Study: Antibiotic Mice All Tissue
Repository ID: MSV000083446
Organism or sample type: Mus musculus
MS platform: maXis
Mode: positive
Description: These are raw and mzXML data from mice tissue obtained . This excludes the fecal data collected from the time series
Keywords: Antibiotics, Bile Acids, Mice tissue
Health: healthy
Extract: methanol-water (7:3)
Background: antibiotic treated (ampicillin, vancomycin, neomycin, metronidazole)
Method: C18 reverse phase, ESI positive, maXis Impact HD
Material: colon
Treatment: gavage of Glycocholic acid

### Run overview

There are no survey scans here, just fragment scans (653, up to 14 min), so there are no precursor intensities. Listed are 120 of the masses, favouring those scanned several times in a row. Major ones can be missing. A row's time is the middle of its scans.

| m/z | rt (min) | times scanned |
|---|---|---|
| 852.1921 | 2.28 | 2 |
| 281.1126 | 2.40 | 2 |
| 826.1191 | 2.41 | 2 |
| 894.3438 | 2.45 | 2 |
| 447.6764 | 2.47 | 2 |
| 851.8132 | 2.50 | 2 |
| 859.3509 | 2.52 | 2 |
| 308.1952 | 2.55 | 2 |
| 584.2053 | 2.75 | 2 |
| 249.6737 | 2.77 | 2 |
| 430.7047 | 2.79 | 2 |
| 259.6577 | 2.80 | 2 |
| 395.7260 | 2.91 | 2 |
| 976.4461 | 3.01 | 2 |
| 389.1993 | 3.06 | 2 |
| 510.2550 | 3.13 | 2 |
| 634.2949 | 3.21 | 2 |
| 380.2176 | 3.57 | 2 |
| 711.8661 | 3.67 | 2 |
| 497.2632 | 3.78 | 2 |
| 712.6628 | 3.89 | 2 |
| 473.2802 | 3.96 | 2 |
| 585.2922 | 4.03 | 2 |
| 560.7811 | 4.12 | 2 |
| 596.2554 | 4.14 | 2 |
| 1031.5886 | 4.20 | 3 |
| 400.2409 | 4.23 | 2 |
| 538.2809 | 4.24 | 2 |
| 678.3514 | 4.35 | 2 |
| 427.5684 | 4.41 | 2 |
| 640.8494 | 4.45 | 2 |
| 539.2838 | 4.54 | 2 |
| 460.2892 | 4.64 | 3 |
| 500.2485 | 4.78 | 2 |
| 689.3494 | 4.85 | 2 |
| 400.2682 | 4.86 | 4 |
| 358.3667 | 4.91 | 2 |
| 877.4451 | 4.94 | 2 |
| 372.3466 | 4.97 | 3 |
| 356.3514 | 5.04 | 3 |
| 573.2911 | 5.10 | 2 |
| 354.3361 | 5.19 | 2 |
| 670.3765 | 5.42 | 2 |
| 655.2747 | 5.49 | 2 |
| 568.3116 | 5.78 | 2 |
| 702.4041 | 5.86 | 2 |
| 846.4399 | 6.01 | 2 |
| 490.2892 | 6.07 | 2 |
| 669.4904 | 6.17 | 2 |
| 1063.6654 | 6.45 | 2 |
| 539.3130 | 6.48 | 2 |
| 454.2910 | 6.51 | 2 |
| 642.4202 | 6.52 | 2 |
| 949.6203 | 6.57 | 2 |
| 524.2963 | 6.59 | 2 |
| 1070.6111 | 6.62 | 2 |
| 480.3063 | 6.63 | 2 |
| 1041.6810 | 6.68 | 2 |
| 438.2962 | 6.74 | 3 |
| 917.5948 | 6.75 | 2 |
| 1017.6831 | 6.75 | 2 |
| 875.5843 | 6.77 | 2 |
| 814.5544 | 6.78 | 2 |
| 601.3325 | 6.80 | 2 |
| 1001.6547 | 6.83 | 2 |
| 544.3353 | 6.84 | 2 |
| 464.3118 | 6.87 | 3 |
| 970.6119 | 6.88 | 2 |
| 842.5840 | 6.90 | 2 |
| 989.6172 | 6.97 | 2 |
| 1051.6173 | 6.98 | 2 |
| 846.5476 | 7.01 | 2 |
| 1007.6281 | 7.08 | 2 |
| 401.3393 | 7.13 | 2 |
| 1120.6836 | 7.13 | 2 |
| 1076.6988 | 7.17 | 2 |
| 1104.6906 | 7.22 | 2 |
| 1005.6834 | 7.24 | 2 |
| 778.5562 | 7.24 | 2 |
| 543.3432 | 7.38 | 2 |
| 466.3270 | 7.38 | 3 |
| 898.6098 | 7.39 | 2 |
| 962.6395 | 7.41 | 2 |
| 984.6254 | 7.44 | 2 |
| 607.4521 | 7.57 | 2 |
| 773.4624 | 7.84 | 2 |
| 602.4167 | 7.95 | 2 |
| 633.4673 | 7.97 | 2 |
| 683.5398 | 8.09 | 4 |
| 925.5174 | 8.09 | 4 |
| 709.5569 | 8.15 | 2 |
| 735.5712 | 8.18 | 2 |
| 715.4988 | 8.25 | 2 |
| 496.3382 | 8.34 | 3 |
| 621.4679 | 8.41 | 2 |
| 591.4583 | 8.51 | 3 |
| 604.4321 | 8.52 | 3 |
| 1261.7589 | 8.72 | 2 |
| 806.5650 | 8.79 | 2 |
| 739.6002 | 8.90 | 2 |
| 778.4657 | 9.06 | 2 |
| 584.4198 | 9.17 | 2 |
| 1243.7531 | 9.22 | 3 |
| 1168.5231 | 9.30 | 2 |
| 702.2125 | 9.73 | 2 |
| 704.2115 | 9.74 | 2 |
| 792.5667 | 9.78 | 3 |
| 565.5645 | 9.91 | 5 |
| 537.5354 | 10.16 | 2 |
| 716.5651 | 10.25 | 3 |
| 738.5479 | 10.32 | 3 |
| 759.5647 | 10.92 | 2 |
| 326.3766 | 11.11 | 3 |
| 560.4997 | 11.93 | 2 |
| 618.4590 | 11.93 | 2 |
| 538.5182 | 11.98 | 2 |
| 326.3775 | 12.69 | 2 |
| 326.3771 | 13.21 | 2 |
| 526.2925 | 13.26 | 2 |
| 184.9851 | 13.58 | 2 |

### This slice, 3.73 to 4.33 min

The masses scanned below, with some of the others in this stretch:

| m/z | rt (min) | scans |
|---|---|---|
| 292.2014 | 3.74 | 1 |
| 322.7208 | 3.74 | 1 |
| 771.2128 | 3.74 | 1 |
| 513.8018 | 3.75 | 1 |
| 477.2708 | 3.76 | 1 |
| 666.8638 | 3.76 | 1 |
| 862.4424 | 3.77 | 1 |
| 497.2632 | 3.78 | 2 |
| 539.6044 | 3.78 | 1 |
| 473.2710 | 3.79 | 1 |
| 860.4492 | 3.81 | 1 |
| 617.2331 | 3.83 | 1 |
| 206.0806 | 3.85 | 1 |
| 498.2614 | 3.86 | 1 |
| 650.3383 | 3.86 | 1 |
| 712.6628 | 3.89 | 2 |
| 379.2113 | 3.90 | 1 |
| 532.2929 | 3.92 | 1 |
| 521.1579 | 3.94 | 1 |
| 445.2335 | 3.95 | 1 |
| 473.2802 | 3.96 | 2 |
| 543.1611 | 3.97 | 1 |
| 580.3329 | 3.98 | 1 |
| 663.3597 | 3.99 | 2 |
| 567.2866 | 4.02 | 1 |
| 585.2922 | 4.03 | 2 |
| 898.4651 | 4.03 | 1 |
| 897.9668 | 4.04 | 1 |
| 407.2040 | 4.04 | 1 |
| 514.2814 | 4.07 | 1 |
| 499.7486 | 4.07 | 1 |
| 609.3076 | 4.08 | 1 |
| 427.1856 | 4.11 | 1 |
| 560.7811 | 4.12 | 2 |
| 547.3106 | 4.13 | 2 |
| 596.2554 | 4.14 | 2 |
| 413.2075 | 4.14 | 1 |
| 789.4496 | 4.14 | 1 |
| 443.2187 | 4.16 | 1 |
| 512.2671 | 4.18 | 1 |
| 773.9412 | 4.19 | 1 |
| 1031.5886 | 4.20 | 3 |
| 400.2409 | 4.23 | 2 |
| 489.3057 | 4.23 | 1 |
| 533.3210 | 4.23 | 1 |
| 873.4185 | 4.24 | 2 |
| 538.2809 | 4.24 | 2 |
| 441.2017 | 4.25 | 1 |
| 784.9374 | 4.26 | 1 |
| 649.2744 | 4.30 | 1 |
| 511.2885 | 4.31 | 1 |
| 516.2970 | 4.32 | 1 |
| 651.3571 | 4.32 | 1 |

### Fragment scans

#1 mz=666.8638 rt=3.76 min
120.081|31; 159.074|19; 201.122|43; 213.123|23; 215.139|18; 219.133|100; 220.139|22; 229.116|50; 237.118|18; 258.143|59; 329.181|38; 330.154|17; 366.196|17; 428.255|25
By mass alone: 120.081 C8H10N+.

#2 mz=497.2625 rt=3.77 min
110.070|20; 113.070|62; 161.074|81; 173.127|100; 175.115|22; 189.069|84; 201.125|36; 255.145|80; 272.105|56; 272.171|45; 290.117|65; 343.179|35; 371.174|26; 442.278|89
Tentative composition C28H37N2O6+. This scan alone may not settle the call.

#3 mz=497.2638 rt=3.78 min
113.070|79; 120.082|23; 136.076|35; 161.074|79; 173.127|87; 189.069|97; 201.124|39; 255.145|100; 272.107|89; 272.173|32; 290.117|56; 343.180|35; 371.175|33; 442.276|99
Tentative composition C28H37N2O6+. This scan alone may not settle the call.

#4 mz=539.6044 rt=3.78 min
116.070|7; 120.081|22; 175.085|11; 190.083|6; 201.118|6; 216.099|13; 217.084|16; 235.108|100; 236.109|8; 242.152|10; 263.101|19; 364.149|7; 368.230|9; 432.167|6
By mass alone: 120.081 C8H10N+, 116.070 C5H10NO2+.

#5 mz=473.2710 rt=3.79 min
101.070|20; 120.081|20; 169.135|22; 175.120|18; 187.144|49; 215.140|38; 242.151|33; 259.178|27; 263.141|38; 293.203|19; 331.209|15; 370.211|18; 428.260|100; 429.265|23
By mass alone: 120.081 C8H10N+.

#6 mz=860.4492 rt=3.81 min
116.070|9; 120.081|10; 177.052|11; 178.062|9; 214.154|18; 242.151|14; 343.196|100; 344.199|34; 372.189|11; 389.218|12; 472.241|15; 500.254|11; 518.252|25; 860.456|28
By mass alone: 120.081 C8H10N+, 116.070 C5H10NO2+.

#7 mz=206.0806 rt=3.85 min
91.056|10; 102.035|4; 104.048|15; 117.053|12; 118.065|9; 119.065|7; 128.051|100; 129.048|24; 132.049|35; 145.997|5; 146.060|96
Tentative composition C11H12NO3+. May be an in-source fragment.

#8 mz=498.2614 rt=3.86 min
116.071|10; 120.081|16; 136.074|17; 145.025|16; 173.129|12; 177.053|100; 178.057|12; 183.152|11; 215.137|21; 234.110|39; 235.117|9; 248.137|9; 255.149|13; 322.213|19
Tentatively Di-feruloyl-spermidine, COc1cc(C=CC(=O)NCCCCNCCCNC(=O)C=Cc2ccc(O)c(OC)c2)ccc1O or a related isomer (C27H35N3O6, [M+H]+). This scan alone may not settle the call. Confidence 0.70.
Annotated peaks: m/z 116.071 C5H10NO2+; m/z 120.081 C8H10N+; m/z 145.025 C4H5N2O4+; m/z 173.129 C8H17N2O2+; m/z 177.053 C8H7N3O2+•; m/z 235.117 C10H19O6+; m/z 255.149 C16H19N2O+
Chance of each structure for C27H35N3O6 [M+H]+: Di-feruloyl-spermidine, COc1cc(C=CC(=O)NCCCCNCCCNC(=O)C=Cc2ccc(O)c(OC)c2)ccc1O 44%; COc1cc(C=CC(=O)NCCCCN(CCCN)C(=O)C=Cc2ccc(O)c(OC)c2)ccc1O 21%; COc1cc(C=CC(=O)NCCCN(CCCCN)C(=O)C=Cc2ccc(O)c(OC)c2)ccc1O 7%; COc1cc(C=CC(=O)N(CCCCNCCCN)C(=O)C=Cc2ccc(O)c(OC)c2)ccc1O 3%; not listed 25%

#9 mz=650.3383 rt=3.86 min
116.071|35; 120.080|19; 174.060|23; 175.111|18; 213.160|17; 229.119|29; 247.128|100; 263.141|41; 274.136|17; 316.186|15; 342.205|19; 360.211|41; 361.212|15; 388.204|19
Likely formula C31H47N5O10 ([M+H]+, ion C31H48N5O10+). This scan alone may not settle the call. Confidence 0.75.
Annotated peaks: m/z 116.071 C5H10NO2+; m/z 120.080 C8H10N+; m/z 175.111 C12H15O+; m/z 213.160 C11H21N2O2+; m/z 229.119 C10H17N2O4+; m/z 263.141 C17H17N3+•; m/z 274.136 C6H20N5O7+; m/z 316.186 C14H26N3O5+; m/z 360.211 C16H30N3O6+; m/z 388.204 C12H30N5O9+

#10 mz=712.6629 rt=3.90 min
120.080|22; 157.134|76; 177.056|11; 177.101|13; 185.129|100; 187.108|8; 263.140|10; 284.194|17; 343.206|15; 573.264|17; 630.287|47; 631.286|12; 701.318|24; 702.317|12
By mass alone: 157.134 C8H17N2O+, 120.080 C8H10N+.

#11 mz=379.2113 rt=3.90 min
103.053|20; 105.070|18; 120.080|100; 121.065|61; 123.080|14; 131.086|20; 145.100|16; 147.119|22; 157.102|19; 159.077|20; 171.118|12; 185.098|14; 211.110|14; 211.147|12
Tentative composition C22H27N4O2+. Confidence 0.55.
Annotated peaks: m/z 103.053 C8H7+; m/z 105.070 C8H9+; m/z 120.080 C8H10N+; m/z 121.065 C8H9O+; m/z 123.080 C8H11O+; m/z 131.086 C10H11+; m/z 157.102 C12H13+; m/z 211.110 C13H13N3+•

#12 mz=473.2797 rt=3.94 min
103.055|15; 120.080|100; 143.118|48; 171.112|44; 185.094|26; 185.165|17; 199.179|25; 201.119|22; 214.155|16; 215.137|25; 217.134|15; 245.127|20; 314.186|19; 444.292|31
No annotation.

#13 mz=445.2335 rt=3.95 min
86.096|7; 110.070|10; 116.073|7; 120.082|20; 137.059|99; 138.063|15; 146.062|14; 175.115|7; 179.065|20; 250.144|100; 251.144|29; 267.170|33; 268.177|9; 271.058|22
[M+H]+ of C24H32N2O6; best candidate, uncertain: JBIR-94, COc1cc(CCC(=O)NCCCCNC(=O)CCc2ccc(O)c(OC)c2)ccc1O. Confidence 0.56. Likely class: Phenols.
Annotated peaks: m/z 86.096 C5H12N+; m/z 137.059 C8H9O2+; m/z 179.065 C5H11N2O5+; m/z 250.144 C14H20NO3+; m/z 251.144 C18H19O+; m/z 267.170 C14H23N2O3+
Chance of each structure for C24H32N2O6 [M+H]+: JBIR-94, COc1cc(CCC(=O)NCCCCNC(=O)CCc2ccc(O)c(OC)c2)ccc1O 56%; COc1ccc(CCC(=O)NCCCCNC(=O)CCc2ccc(OC)c(O)c2)cc1O (in silico) 3%; not listed 41%

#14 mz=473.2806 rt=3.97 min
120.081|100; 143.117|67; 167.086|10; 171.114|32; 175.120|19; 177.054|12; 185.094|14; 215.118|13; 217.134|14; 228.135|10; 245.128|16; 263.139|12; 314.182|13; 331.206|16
By mass alone: 167.086 C13H11+, 120.081 C8H10N+.

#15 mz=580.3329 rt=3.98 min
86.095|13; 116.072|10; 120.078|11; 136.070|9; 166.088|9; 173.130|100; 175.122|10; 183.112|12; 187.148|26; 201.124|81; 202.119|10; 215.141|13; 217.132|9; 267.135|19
Tentative composition C28H46N5O8+. Confidence 0.54.
Annotated peaks: m/z 183.112 C9H15N2O2+; m/z 187.148 C14H19+; m/z 201.124 C9H17N2O3+; m/z 215.141 C13H17N3+•; m/z 267.135 C13H19N2O4+

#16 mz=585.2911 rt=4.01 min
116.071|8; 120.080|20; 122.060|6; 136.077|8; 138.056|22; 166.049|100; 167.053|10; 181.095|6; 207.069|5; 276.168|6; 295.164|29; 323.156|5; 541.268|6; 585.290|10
By mass alone: 122.060 C7H8NO+, 120.080 C8H10N+, 116.071 C5H10NO2+.

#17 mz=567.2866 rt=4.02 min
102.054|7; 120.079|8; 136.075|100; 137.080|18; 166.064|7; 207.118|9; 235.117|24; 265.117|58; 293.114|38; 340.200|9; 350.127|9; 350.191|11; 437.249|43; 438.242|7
By mass alone: 102.054 C4H8NO2+.

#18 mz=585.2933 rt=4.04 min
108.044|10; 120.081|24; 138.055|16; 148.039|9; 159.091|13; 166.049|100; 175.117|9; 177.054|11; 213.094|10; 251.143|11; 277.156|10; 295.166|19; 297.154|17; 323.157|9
By mass alone: 159.091 C10H11N2+, 138.055 C7H8NO2+, 120.081 C8H10N+.

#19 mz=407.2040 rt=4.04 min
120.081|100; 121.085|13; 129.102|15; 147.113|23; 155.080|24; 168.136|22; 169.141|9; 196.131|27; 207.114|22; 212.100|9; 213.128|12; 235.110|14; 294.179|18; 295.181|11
By mass alone: 147.113 C6H15N2O2+, 120.081 C8H10N+.

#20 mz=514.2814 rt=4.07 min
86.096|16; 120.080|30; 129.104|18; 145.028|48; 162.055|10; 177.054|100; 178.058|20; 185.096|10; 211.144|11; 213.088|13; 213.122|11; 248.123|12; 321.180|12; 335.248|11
Likely formula C26H43NO7S ([M+H]+, ion C26H44NO7S+). This scan alone may not settle the call. Confidence 0.75.
Annotated peaks: m/z 86.096 C5H12N+; m/z 120.080 C8H10N+; m/z 145.028 C9H5O2+; m/z 162.055 C9H8NO2+; m/z 177.054 C10H9O3+; m/z 185.096 C13H13O+; m/z 248.123 C15H20OS+•
Chance of each structure for C26H43NO7S [M+H]+: 7-oxo-taurodeoxycholate, CC(CCC(=O)NCCS(=O)(=O)O)C1CCC2C3C(=O)CC4CC(O)CCC4(C)C3CC(O)C12C 9%; CC(CCC(=O)NCCS(=O)(=O)O)C1CCC2C3C(=O)C(O)C4CC(O)CCC4(C)C3CCC12C (in silico) 5%; not listed 86%

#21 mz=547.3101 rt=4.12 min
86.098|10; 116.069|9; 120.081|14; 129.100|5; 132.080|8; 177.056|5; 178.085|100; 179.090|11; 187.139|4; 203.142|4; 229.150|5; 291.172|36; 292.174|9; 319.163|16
Likely formula C28H42N4O7 ([M+H]+, ion C28H43N4O7+). Confidence 0.77.
Annotated peaks: m/z 120.081 C8H10N+; m/z 132.080 C9H10N+; m/z 178.085 C10H12NO2+; m/z 291.172 C19H21N3+•; m/z 319.163 C17H23N2O4+

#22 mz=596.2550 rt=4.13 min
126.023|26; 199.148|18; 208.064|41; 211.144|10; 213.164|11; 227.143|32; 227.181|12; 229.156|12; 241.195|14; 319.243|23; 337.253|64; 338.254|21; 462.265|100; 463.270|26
Tentatively 3-Sulfocholyltaurine, CC(CCC(=O)NCCS(=O)(=O)O)C1CCC2C3C(O)CC4CC(OS(=O)(=O)O)CCC4(C)C3CC(O)C12C or a related isomer (C26H45NO10S2, [M+H]+). Confidence 0.52. Likely class: Steroids and steroid derivatives.
Annotated peaks: m/z 199.148 C15H19+; m/z 208.064 C7H14NO4S+; m/z 213.164 C16H21+; m/z 227.143 C16H19O+; m/z 241.195 C18H25+; m/z 319.243 C21H35S+; m/z 337.253 C24H33O+
Chance of each structure for C26H45NO10S2 [M+H]+: 3-Sulfocholyltaurine, CC(CCC(=O)NCCS(=O)(=O)O)C1CCC2C3C(O)CC4CC(OS(=O)(=O)O)CCC4(C)C3CC(O)C12C 40%; CC(CCC(=O)NCCS(=O)(=O)O)C1CCC2C3C(OS(=O)(=O)O)CC4CC(O)CCC4(C)C3CC(O)C12C 13%; CC(CCC(=O)NCCS(=O)(=O)O)C1CCC2C3C(OS(=O)(=O)O)C(O)C4CC(O)CCC4(C)C3CCC12C 6%; not listed 41%

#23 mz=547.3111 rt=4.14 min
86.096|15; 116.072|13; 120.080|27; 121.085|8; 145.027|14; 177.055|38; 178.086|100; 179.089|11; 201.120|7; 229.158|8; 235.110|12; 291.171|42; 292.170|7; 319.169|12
Likely formula C28H42N4O7 ([M+H]+, ion C28H43N4O7+). Confidence 0.73.
Annotated peaks: m/z 86.096 C5H12N+; m/z 120.080 C8H10N+; m/z 177.055 C10H9O3+; m/z 178.086 C10H12NO2+; m/z 229.158 C16H21O+; m/z 235.110 C15H13N3+•; m/z 291.171 C16H23N2O3+; m/z 292.170 C20H22NO+

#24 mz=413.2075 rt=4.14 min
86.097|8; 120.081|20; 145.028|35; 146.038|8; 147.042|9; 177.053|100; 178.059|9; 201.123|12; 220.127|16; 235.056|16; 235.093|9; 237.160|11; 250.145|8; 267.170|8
Tentative composition C23H29N2O5+. This scan alone may not settle the call.

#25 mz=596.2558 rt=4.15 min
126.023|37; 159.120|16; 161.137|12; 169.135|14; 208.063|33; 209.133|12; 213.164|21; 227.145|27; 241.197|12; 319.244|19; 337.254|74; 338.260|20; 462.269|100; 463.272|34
Tentatively 3-Sulfocholyltaurine, CC(CCC(=O)NCCS(=O)(=O)O)C1CCC2C3C(O)CC4CC(OS(=O)(=O)O)CCC4(C)C3CC(O)C12C or a related isomer (C26H45NO10S2, [M+H]+). Confidence 0.52. Likely class: Steroids and steroid derivatives.
Annotated peaks: m/z 126.023 C2H8NO3S+; m/z 159.120 C9H19S+; m/z 161.137 C9H21S+; m/z 208.063 C7H14NO4S+; m/z 209.133 C16H17+; m/z 213.164 C16H21+; m/z 227.145 C13H23OS+; m/z 241.197 C15H29S+; m/z 319.244 C21H35S+; m/z 337.254 C24H33O+
Chance of each structure for C26H45NO10S2 [M+H]+: 3-Sulfocholyltaurine, CC(CCC(=O)NCCS(=O)(=O)O)C1CCC2C3C(O)CC4CC(OS(=O)(=O)O)CCC4(C)C3CC(O)C12C 40%; CC(CCC(=O)NCCS(=O)(=O)O)C1CCC2C3C(OS(=O)(=O)O)CC4CC(O)CCC4(C)C3CC(O)C12C 13%; CC(CCC(=O)NCCS(=O)(=O)O)C1CCC2C3C(OS(=O)(=O)O)C(O)C4CC(O)CCC4(C)C3CCC12C 6%; not listed 41%

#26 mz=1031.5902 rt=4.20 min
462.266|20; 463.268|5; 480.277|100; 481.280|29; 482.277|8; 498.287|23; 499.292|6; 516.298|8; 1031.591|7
Composition C52H91N2O14S2+; not identified further. Confidence 1.00. Likely class: Steroids and steroid derivatives.
Annotated peaks: m/z 462.266 C26H40NO4S+; m/z 1031.591 C52H91N2O14S2+ (precursor)

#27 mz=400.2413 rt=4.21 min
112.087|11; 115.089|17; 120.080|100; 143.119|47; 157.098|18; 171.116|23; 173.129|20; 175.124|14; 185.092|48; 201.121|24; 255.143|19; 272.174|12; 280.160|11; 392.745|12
By mass alone: 171.116 C13H15+, 120.080 C8H10N+.

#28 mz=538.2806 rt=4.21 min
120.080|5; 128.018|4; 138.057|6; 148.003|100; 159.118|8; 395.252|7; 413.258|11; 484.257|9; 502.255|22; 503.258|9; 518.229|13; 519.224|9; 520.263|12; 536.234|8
Likely formula C26H45NO7S ([M+Na]+, ion C26H45NNaO7S+). Confidence 0.79. Likely class: Steroids and steroid derivatives.
Annotated peaks: m/z 120.080 C8H10N+; m/z 413.258 C19H41O7S+

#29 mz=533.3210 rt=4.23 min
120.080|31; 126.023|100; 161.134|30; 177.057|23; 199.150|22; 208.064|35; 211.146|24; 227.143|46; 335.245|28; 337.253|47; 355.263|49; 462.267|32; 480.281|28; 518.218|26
Tentative composition C29H45N2O7+.

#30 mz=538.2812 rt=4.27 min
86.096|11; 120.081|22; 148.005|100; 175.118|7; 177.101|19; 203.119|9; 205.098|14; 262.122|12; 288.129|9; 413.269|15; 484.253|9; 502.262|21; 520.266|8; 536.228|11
Composition C26H45NNaO7S+; not identified further. Confidence 0.90. Likely class: Steroids and steroid derivatives.
Annotated peaks: m/z 86.096 C5H12N+; m/z 120.081 C8H10N+; m/z 148.005 C2H7NNaO3S+

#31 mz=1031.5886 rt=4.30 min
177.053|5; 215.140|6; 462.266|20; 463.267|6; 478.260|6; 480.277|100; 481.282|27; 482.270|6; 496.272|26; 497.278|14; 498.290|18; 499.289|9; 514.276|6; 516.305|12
Composition C52H91N2O14S2+; not identified further. Confidence 1.00.
Annotated peaks: m/z 462.266 C26H40NO4S+; m/z 514.276 C33H40NO2S+

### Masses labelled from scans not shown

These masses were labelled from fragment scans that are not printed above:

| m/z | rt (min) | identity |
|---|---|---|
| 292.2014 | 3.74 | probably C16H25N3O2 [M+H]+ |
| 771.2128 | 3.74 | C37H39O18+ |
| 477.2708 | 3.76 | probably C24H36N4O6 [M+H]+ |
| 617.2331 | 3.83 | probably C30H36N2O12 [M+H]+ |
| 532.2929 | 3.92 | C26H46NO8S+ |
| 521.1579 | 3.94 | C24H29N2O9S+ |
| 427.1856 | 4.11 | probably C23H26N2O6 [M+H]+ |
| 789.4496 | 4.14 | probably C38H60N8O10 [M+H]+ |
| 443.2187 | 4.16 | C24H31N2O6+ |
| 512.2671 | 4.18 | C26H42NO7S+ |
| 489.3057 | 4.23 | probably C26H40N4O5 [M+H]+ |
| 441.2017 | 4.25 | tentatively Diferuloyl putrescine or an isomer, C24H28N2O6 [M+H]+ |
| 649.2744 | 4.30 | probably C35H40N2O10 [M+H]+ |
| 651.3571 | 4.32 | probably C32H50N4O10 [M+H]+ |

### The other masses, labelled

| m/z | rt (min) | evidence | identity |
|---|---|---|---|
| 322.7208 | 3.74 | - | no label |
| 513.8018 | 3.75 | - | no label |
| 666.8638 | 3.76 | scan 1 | no label |
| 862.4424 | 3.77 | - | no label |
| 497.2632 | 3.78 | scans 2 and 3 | tentatively C28H37N2O6+ |
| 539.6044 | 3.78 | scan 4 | no label |
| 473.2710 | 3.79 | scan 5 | no label |
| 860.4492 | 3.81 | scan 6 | no label |
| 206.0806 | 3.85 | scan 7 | tentatively C11H12NO3+ |
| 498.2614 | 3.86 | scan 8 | tentatively Di-feruloyl-spermidine or an isomer, C27H35N3O6 [M+H]+ |
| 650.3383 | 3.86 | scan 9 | probably C31H47N5O10 [M+H]+ |
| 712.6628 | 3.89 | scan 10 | no label |
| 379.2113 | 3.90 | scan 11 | tentatively C22H27N4O2+ |
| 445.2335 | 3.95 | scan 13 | tentatively JBIR-94, C24H32N2O6 [M+H]+ |
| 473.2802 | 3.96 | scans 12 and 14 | no label |
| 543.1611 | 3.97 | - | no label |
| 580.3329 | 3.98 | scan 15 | tentatively C28H46N5O8+ |
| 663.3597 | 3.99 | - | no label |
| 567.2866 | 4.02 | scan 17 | no label |
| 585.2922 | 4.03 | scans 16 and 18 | no label |
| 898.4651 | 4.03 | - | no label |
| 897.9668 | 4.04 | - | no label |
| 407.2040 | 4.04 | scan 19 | no label |
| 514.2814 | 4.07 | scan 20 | probably C26H43NO7S [M+H]+ |
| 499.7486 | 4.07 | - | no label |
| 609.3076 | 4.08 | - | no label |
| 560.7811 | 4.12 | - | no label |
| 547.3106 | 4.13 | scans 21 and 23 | probably C28H42N4O7 [M+H]+ |
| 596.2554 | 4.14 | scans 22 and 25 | tentatively 3-Sulfocholyltaurine or an isomer, C26H45NO10S2 [M+H]+ |
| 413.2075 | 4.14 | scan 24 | tentatively C23H29N2O5+ |
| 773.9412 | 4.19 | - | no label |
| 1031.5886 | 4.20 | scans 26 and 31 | C52H91N2O14S2+ |
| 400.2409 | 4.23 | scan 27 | no label |
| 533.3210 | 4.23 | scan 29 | tentatively C29H45N2O7+ |
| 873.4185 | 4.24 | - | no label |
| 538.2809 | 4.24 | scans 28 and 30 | probably C26H45NO7S [M+Na]+ |
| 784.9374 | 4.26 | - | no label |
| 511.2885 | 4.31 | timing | probably [M+Na]+ of the molecule that gives 489.3057 (C26H40N4O5) |
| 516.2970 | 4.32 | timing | probably [M+H]+ of the molecule that gives 538.2809 (C26H45NO7S) |

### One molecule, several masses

- At 4.23 min, 2 masses probably come from one molecule, C26H40N4O5: 489.3057 [M+H]+ and 511.2885 [M+Na]+.
- At 4.24 min, 2 masses probably come from one molecule, C26H45NO7S: 538.2809 [M+Na]+ and 516.2970 [M+H]+.